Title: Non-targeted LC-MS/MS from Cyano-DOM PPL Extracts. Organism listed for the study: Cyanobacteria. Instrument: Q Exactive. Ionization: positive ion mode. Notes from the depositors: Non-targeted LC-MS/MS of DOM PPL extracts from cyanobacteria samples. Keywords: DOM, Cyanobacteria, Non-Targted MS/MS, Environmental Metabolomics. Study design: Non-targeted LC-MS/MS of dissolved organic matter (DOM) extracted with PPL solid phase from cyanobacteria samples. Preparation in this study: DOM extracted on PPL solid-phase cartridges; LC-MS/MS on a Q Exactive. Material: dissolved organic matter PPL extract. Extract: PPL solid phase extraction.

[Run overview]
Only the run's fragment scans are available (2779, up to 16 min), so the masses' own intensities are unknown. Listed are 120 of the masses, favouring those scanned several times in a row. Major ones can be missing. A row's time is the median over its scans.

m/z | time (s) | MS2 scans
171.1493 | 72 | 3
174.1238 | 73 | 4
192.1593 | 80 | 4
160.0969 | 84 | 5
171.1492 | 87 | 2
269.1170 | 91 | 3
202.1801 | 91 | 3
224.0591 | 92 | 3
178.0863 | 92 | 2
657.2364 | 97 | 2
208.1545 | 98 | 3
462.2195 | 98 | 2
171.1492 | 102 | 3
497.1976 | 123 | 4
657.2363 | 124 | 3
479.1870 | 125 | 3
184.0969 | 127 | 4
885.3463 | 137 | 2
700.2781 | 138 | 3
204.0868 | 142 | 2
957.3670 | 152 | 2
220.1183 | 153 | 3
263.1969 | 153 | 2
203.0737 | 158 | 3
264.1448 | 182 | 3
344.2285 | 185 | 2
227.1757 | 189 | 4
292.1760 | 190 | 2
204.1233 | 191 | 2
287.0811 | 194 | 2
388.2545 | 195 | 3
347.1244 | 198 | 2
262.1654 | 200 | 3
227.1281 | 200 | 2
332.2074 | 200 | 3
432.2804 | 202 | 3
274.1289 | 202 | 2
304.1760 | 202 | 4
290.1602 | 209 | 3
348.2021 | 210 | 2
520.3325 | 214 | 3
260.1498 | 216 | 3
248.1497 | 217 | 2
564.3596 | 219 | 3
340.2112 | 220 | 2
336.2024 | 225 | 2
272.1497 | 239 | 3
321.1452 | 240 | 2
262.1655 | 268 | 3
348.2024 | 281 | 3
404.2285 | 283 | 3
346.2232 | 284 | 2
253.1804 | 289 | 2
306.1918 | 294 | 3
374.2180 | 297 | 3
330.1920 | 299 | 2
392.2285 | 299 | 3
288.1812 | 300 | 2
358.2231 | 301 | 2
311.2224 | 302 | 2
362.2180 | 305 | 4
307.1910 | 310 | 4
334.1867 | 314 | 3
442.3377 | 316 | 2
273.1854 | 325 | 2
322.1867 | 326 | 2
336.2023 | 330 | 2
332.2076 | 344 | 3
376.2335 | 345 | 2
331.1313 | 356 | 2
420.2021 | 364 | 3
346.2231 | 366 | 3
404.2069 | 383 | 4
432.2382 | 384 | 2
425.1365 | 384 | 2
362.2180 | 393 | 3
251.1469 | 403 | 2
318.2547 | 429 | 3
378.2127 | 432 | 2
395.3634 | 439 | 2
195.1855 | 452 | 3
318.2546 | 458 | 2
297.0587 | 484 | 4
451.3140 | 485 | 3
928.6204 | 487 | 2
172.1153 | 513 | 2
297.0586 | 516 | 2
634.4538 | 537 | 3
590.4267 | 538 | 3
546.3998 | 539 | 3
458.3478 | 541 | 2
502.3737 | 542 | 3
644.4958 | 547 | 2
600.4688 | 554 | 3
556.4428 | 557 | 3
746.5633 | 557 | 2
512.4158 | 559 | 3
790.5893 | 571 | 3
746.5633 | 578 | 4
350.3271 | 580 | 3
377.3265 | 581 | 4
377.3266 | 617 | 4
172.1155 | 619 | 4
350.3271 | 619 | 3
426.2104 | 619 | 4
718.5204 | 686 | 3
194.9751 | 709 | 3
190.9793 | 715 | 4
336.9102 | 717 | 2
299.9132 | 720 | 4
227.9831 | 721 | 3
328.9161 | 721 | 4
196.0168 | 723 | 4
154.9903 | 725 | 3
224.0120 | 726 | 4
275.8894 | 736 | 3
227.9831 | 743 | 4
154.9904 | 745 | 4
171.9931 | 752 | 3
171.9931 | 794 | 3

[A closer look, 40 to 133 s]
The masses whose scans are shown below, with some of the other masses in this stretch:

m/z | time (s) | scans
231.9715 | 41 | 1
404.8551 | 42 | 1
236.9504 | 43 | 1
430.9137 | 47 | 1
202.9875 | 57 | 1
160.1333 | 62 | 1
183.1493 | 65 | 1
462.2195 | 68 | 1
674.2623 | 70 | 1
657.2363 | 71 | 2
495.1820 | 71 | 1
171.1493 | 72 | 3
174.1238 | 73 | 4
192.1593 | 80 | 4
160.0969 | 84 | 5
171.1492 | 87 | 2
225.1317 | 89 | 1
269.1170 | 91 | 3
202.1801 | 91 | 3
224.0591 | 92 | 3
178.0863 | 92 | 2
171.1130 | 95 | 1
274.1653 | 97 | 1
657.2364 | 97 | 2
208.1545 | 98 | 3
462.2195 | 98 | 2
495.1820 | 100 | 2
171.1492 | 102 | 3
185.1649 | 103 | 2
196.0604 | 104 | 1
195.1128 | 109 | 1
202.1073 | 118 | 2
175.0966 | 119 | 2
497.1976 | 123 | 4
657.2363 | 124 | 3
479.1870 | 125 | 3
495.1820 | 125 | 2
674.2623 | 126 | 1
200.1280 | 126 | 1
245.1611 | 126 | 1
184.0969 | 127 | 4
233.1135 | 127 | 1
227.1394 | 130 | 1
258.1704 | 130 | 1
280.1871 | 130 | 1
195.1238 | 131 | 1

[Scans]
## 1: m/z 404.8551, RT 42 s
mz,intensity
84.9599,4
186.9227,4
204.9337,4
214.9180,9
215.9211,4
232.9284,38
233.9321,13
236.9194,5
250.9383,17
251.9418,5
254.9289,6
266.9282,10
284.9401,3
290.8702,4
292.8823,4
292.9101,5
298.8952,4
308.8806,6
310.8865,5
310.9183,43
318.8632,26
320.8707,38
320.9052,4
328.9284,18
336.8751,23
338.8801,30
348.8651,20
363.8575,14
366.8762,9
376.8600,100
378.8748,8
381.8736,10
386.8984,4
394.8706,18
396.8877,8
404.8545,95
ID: Reads as inorganic or metal-containing ion.

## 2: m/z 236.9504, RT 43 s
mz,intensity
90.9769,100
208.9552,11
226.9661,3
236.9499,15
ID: Reads as inorganic or metal-containing ion.

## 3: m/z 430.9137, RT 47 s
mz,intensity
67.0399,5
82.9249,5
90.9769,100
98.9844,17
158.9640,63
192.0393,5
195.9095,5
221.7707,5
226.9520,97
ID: Reads as salt cluster ion.

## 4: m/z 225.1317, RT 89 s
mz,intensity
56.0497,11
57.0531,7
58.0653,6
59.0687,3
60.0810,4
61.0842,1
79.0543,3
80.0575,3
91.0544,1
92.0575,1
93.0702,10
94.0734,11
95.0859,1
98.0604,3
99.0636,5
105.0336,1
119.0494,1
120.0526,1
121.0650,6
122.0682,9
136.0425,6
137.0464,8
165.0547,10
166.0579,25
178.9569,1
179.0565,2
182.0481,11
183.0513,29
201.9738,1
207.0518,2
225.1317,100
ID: Ion formula C12H18NO3+; adduct and structure open. The selected precursor is its M+1 isotope peak.

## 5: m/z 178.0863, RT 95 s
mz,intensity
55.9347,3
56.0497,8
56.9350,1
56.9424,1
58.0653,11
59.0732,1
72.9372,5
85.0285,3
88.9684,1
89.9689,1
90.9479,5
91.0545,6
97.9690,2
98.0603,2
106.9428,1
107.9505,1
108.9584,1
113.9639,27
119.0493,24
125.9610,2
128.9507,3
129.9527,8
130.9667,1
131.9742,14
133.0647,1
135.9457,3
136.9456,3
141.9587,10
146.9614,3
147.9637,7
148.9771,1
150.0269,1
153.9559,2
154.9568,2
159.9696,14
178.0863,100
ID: Ion formula probably C10H12NO2+. The call may need more than this one scan.

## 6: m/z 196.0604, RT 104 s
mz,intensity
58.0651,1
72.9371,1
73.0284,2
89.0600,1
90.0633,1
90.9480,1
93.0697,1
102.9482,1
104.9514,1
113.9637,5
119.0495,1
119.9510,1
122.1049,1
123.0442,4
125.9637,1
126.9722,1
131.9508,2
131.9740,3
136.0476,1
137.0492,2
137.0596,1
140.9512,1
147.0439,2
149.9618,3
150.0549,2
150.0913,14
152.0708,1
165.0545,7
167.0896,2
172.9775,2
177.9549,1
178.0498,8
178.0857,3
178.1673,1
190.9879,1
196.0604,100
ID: Ion formula probably C9H10NO4+. The call may need more than this one scan.

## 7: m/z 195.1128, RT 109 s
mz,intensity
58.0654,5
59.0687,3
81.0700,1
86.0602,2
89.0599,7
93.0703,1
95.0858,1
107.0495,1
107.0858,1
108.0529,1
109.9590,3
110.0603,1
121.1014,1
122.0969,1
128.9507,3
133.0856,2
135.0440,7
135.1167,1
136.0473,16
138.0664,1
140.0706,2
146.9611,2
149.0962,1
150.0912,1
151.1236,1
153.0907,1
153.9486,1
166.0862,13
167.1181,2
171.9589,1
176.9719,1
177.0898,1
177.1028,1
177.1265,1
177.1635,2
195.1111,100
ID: Neutral losses: CO to 167.1181. Low-mass fragments fit 121.1014 C9H13+, 110.0603 C6H8NO+, 107.0858 C8H11+, 89.0599 C4H9O2+, 86.0602 C4H8NO+, 58.0654 C3H8N+. Often a marker: 89.0599 (polyethylene glycol unit); isomers are possible.

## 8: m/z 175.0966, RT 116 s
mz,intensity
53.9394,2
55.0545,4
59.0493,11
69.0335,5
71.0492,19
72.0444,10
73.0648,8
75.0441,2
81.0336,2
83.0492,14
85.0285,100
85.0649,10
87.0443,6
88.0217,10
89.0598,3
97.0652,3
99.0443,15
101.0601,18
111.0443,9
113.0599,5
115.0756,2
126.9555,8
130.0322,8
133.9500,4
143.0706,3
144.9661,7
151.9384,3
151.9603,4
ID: Ion formula C8H15O4+; adduct and structure open.
Peaks: m/z 113.0599 C6H9O2+ (loss of C2H6O2); m/z 111.0443 C6H7O2+; m/z 101.0601 C5H9O2+ (loss of C3H6O2); m/z 99.0443 C5H7O2+ (loss of C3H8O2); m/z 87.0443 C4H7O2+ (loss of C4H8O2); m/z 85.0649 C5H9O+ (loss of C3H6O3); m/z 85.0285 C4H5O2+ (loss of C4H10O2); m/z 83.0492 C5H7O+ (loss of C3H8O3); m/z 73.0648 C4H9O+ (loss of C4H6O3); m/z 71.0492 C4H7O+ (loss of C4H8O3); m/z 69.0335 C4H5O+ (loss of C4H10O3); m/z 59.0493 C3H7O+ (loss of C5H8O3)

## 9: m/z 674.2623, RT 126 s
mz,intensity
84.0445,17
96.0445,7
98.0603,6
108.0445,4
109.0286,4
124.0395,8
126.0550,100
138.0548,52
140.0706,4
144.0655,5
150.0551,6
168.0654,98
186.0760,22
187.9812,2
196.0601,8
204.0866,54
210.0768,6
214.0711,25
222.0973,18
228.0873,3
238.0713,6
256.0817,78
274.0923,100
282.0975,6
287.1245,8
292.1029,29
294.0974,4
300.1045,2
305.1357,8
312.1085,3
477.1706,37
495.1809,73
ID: Ion formula C25H44N3O18+; adduct and structure open.
Peaks: m/z 495.1809 C19H31N2O13+ (loss of C6H13NO5); m/z 477.1706 C19H29N2O12+ (loss of C6H15NO6); m/z 305.1357 C12H21N2O7+; m/z 292.1029 C11H18NO8+; m/z 287.1245 C12H19N2O6+; m/z 282.0975 C13H16NO6+; m/z 274.0923 C11H16NO7+; m/z 256.0817 C11H14NO6+; m/z 238.0713 C11H12NO5+; m/z 222.0973 C8H16NO6+; m/z 214.0711 C9H12NO5+; m/z 210.0768 C10H12NO4+; m/z 204.0866 C8H14NO5+; m/z 196.0601 C9H10NO4+; m/z 186.0760 C8H12NO4+; m/z 168.0654 C8H10NO3+; m/z 150.0551 C8H8NO2+; m/z 144.0655 C6H10NO3+; m/z 140.0706 C7H10NO2+; m/z 138.0548 C7H8NO2+; m/z 126.0550 C6H8NO2+; m/z 124.0395 C6H6NO2+; m/z 98.0603 C5H8NO+; m/z 96.0445 C5H6NO+; m/z 84.0445 C4H6NO+

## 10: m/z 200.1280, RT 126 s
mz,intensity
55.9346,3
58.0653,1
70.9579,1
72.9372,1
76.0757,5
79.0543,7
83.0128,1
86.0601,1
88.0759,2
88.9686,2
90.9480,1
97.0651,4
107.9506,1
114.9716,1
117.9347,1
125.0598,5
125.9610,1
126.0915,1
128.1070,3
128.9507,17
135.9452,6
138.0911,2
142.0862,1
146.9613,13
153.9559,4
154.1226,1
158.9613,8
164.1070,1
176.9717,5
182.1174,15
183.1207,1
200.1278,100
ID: Ion formula C10H18NO3+; adduct and structure open. This scan alone may not settle the call.

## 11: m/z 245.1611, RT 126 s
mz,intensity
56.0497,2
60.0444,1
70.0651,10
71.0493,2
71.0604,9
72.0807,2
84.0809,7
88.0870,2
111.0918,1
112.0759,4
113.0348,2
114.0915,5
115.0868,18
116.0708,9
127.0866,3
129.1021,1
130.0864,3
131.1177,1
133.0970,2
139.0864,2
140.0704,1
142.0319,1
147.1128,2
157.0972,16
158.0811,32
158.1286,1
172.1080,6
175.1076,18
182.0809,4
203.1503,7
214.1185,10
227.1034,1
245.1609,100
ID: C10H21N4O3+; most likely C10H20N4O3 as [M+H]+. No structure assigned.
Structure candidates for C10H20N4O3 [M+H]+, most likely first: CN=C(NC)NCCCC(NC(C)=O)C(=O)O (in silico) 0.23; something else 0.77
Peaks: m/z 245.1609 C10H21N4O3+ (precursor); m/z 214.1185 C9H16N3O3+ (loss of CH5N); m/z 203.1503 C8H19N4O2+ (loss of C2H2O); m/z 175.1076 C7H15N2O3+ (loss of C3H6N2); m/z 172.1080 C7H14N3O2+ (loss of C3H7NO); m/z 158.1286 C7H16N3O+ (loss of C3H5NO2); m/z 158.0811 C7H12NO3+ (loss of C3H9N3); m/z 157.0972 C7H13N2O2+ (loss of C3H8N2O); m/z 147.1128 C6H15N2O2+ (loss of C4H6N2O); m/z 139.0864 C7H11N2O+ (loss of C3H10N2O2); m/z 133.0970 C5H13N2O2+ (loss of C5H8N2O); m/z 130.0864 C6H12NO2+ (loss of C4H9N3O); m/z 127.0866 C6H11N2O+ (loss of C4H10N2O2); m/z 116.0708 C5H10NO2+ (loss of C5H11N3O); m/z 115.0868 C5H11N2O+ (loss of C5H10N2O2); m/z 114.0915 C6H12NO+ (loss of C4H9N3O2); m/z 113.0348 C4H5N2O2+ (loss of C6H16N2O); m/z 112.0759 C6H10NO+ (loss of C4H11N3O2); m/z 88.0870 C3H10N3+ (loss of C7H11NO3); m/z 84.0809 C5H10N+ (loss of C5H11N3O3); m/z 72.0807 C4H10N+ (loss of C6H11N3O3); m/z 71.0604 C3H7N2+ (loss of C7H14N2O3); m/z 71.0493 C4H7O+ (loss of C6H14N4O2); m/z 70.0651 C4H8N+ (loss of C6H13N3O3); m/z 56.0497 C3H6N+ (loss of C7H15N3O3)

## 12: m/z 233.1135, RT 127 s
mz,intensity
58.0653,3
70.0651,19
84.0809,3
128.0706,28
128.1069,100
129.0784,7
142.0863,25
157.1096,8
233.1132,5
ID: Ion formula probably C9H17N2O5+.
Structure candidates for C9H16N2O5 [M+H]+, most likely first: 4-nitrooxybutyl (2S)-pyrrolidine-2-carboxylate, O=C(OCCCCO[N+](=O)[O-])C1CCCN1 0.10; something else 0.90
Peaks: m/z 233.1132 C9H17N2O5+ (precursor); m/z 142.0863 C7H12NO2+ (loss of C2H5NO3); m/z 128.1069 C7H14NO+ (loss of C2H3NO4); m/z 128.0706 C6H10NO2+ (loss of C3H7NO3); m/z 70.0651 C4H8N+ (loss of C5H9NO5)

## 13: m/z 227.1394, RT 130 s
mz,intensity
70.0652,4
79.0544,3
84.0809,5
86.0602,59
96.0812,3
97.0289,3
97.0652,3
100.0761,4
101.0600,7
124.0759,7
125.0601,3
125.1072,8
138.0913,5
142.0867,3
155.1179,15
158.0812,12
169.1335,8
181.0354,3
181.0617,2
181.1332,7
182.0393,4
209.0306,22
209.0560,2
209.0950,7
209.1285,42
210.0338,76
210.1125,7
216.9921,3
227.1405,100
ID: Ion formula C11H19N2O3+; adduct and structure open.
Peaks: m/z 227.1405 C11H19N2O3+ (precursor); m/z 210.1125 C11H16NO3+ (loss of NH3); m/z 209.1285 C11H17N2O2+ (loss of H2O); m/z 181.1332 C10H17N2O+ (loss of CH2O2); m/z 169.1335 C9H17N2O+ (loss of C2H2O2); m/z 158.0812 C7H12NO3+ (loss of C4H7N); m/z 155.1179 C8H15N2O+ (loss of C3H4O2); m/z 138.0913 C8H12NO+ (loss of C3H7NO2); m/z 125.1072 C7H13N2+ (loss of C4H6O3); m/z 124.0759 C7H10NO+ (loss of C4H9NO2); m/z 101.0600 C5H9O2+ (loss of C6H10N2O); m/z 100.0761 C5H10NO+ (loss of C6H9NO2); m/z 86.0602 C4H8NO+ (loss of C7H11NO2); m/z 84.0809 C5H10N+ (loss of C6H9NO3); m/z 79.0544 C6H7+ (loss of C5H12N2O3); m/z 70.0652 C4H8N+ (loss of C7H11NO3)

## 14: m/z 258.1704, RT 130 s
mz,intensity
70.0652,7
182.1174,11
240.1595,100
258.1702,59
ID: C13H24NO4+; most likely C13H23NO4 as [M+H]+. No structure assigned.
Peaks: m/z 258.1702 C13H24NO4+ (precursor); m/z 240.1595 C13H22NO3+ (loss of H2O); m/z 182.1174 C10H16NO2+ (loss of C3H8O2); m/z 70.0652 C4H8N+ (loss of C9H16O4)

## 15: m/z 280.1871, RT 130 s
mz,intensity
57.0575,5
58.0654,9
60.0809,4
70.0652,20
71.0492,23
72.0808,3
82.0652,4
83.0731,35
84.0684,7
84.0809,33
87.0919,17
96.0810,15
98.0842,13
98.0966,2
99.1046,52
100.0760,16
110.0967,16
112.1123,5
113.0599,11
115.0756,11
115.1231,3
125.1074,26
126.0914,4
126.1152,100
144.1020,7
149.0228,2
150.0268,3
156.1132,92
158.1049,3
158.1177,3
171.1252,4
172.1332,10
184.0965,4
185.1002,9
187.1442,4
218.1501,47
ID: Low-mass fragments fit 110.0967 C7H12N+, 100.0760 C5H10NO+, 96.0810 C6H10N+, 87.0919 C4H11N2+, 84.0809 C5H10N+, 70.0652 C4H8N+, 58.0654 C3H8N+. Often a marker: 84.0809 (lysine or pipecolate immonium), 70.0652 (proline immonium); isomers are possible.

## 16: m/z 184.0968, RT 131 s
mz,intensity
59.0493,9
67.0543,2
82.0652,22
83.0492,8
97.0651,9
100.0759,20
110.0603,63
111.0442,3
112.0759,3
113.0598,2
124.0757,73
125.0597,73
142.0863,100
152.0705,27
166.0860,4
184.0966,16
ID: Ion formula C9H14NO3+; adduct and structure open. Possibly formed in the source.
Peaks: m/z 184.0966 C9H14NO3+ (precursor); m/z 152.0705 C8H10NO2+ (loss of CH4O); m/z 142.0863 C7H12NO2+ (loss of C2H2O); m/z 125.0597 C7H9O2+ (loss of C2H5NO); m/z 124.0757 C7H10NO+ (loss of C2H4O2); m/z 110.0603 C6H8NO+ (loss of C3H6O2); m/z 100.0759 C5H10NO+ (loss of C4H4O2); m/z 97.0651 C6H9O+ (loss of C3H5NO2); m/z 83.0492 C5H7O+ (loss of C4H7NO2); m/z 82.0652 C5H8N+ (loss of C4H6O3); m/z 59.0493 C3H7O+ (loss of C6H7NO2)

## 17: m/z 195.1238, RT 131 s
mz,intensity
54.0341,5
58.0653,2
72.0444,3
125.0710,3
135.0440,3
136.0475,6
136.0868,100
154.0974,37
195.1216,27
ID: Ion formula C9H15N4O+; adduct and structure open.
Peaks: m/z 154.0974 C7H12N3O+ (loss of C2H3N); m/z 136.0868 C7H10N3+ (loss of C2H5NO); m/z 54.0341 C3H4N+ (loss of C6H11N3O)

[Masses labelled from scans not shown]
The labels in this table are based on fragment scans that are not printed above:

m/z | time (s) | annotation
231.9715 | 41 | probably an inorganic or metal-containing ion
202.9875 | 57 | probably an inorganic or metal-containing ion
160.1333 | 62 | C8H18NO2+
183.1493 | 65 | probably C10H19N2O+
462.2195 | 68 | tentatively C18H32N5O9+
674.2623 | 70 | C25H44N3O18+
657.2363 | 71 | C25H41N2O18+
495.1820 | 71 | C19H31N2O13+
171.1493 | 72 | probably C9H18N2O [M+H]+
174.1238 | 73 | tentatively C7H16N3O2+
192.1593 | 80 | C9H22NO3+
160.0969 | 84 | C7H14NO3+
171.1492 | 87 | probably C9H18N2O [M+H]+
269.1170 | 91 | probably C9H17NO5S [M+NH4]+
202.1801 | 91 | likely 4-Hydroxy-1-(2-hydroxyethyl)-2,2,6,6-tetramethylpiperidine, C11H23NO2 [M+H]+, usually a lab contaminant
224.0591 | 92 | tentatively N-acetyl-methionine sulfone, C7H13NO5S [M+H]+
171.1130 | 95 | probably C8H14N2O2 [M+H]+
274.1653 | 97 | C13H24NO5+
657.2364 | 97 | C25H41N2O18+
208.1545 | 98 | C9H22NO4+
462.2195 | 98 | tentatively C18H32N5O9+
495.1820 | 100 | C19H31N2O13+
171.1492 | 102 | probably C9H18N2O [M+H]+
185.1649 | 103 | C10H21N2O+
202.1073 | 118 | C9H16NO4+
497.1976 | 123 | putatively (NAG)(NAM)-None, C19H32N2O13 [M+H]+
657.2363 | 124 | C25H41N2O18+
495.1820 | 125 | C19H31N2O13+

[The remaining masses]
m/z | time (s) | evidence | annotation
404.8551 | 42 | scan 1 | probably an inorganic or metal-containing ion
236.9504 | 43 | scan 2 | probably an inorganic or metal-containing ion
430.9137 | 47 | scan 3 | probably a salt cluster ion
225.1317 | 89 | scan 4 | perhaps an isotope peak of C12H18NO3+
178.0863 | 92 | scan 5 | tentatively C10H12NO2+
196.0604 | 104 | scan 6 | tentatively C9H10NO4+
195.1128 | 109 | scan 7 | unassigned
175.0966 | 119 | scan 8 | C8H15O4+
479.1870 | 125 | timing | probably [M+H-H2O]+ of the molecule that gives 497.1976 (putatively (NAG)(NAM)-None)
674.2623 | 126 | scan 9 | C25H44N3O18+
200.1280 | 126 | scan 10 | probably C10H18NO3+
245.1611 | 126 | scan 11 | probably C10H20N4O3 [M+H]+
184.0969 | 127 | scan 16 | C9H14NO3+
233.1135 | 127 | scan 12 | tentatively C9H17N2O5+
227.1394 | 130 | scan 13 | C11H19N2O3+
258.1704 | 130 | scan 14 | probably C13H23NO4 [M+H]+
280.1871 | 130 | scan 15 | unassigned
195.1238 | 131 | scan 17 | C9H15N4O+

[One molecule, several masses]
- At 123 s, 2 masses probably come from one molecule, putatively (NAG)(NAM)-None (C19H32N2O13): 497.1976 [M+H]+ and 479.1870 [M+H-H2O]+.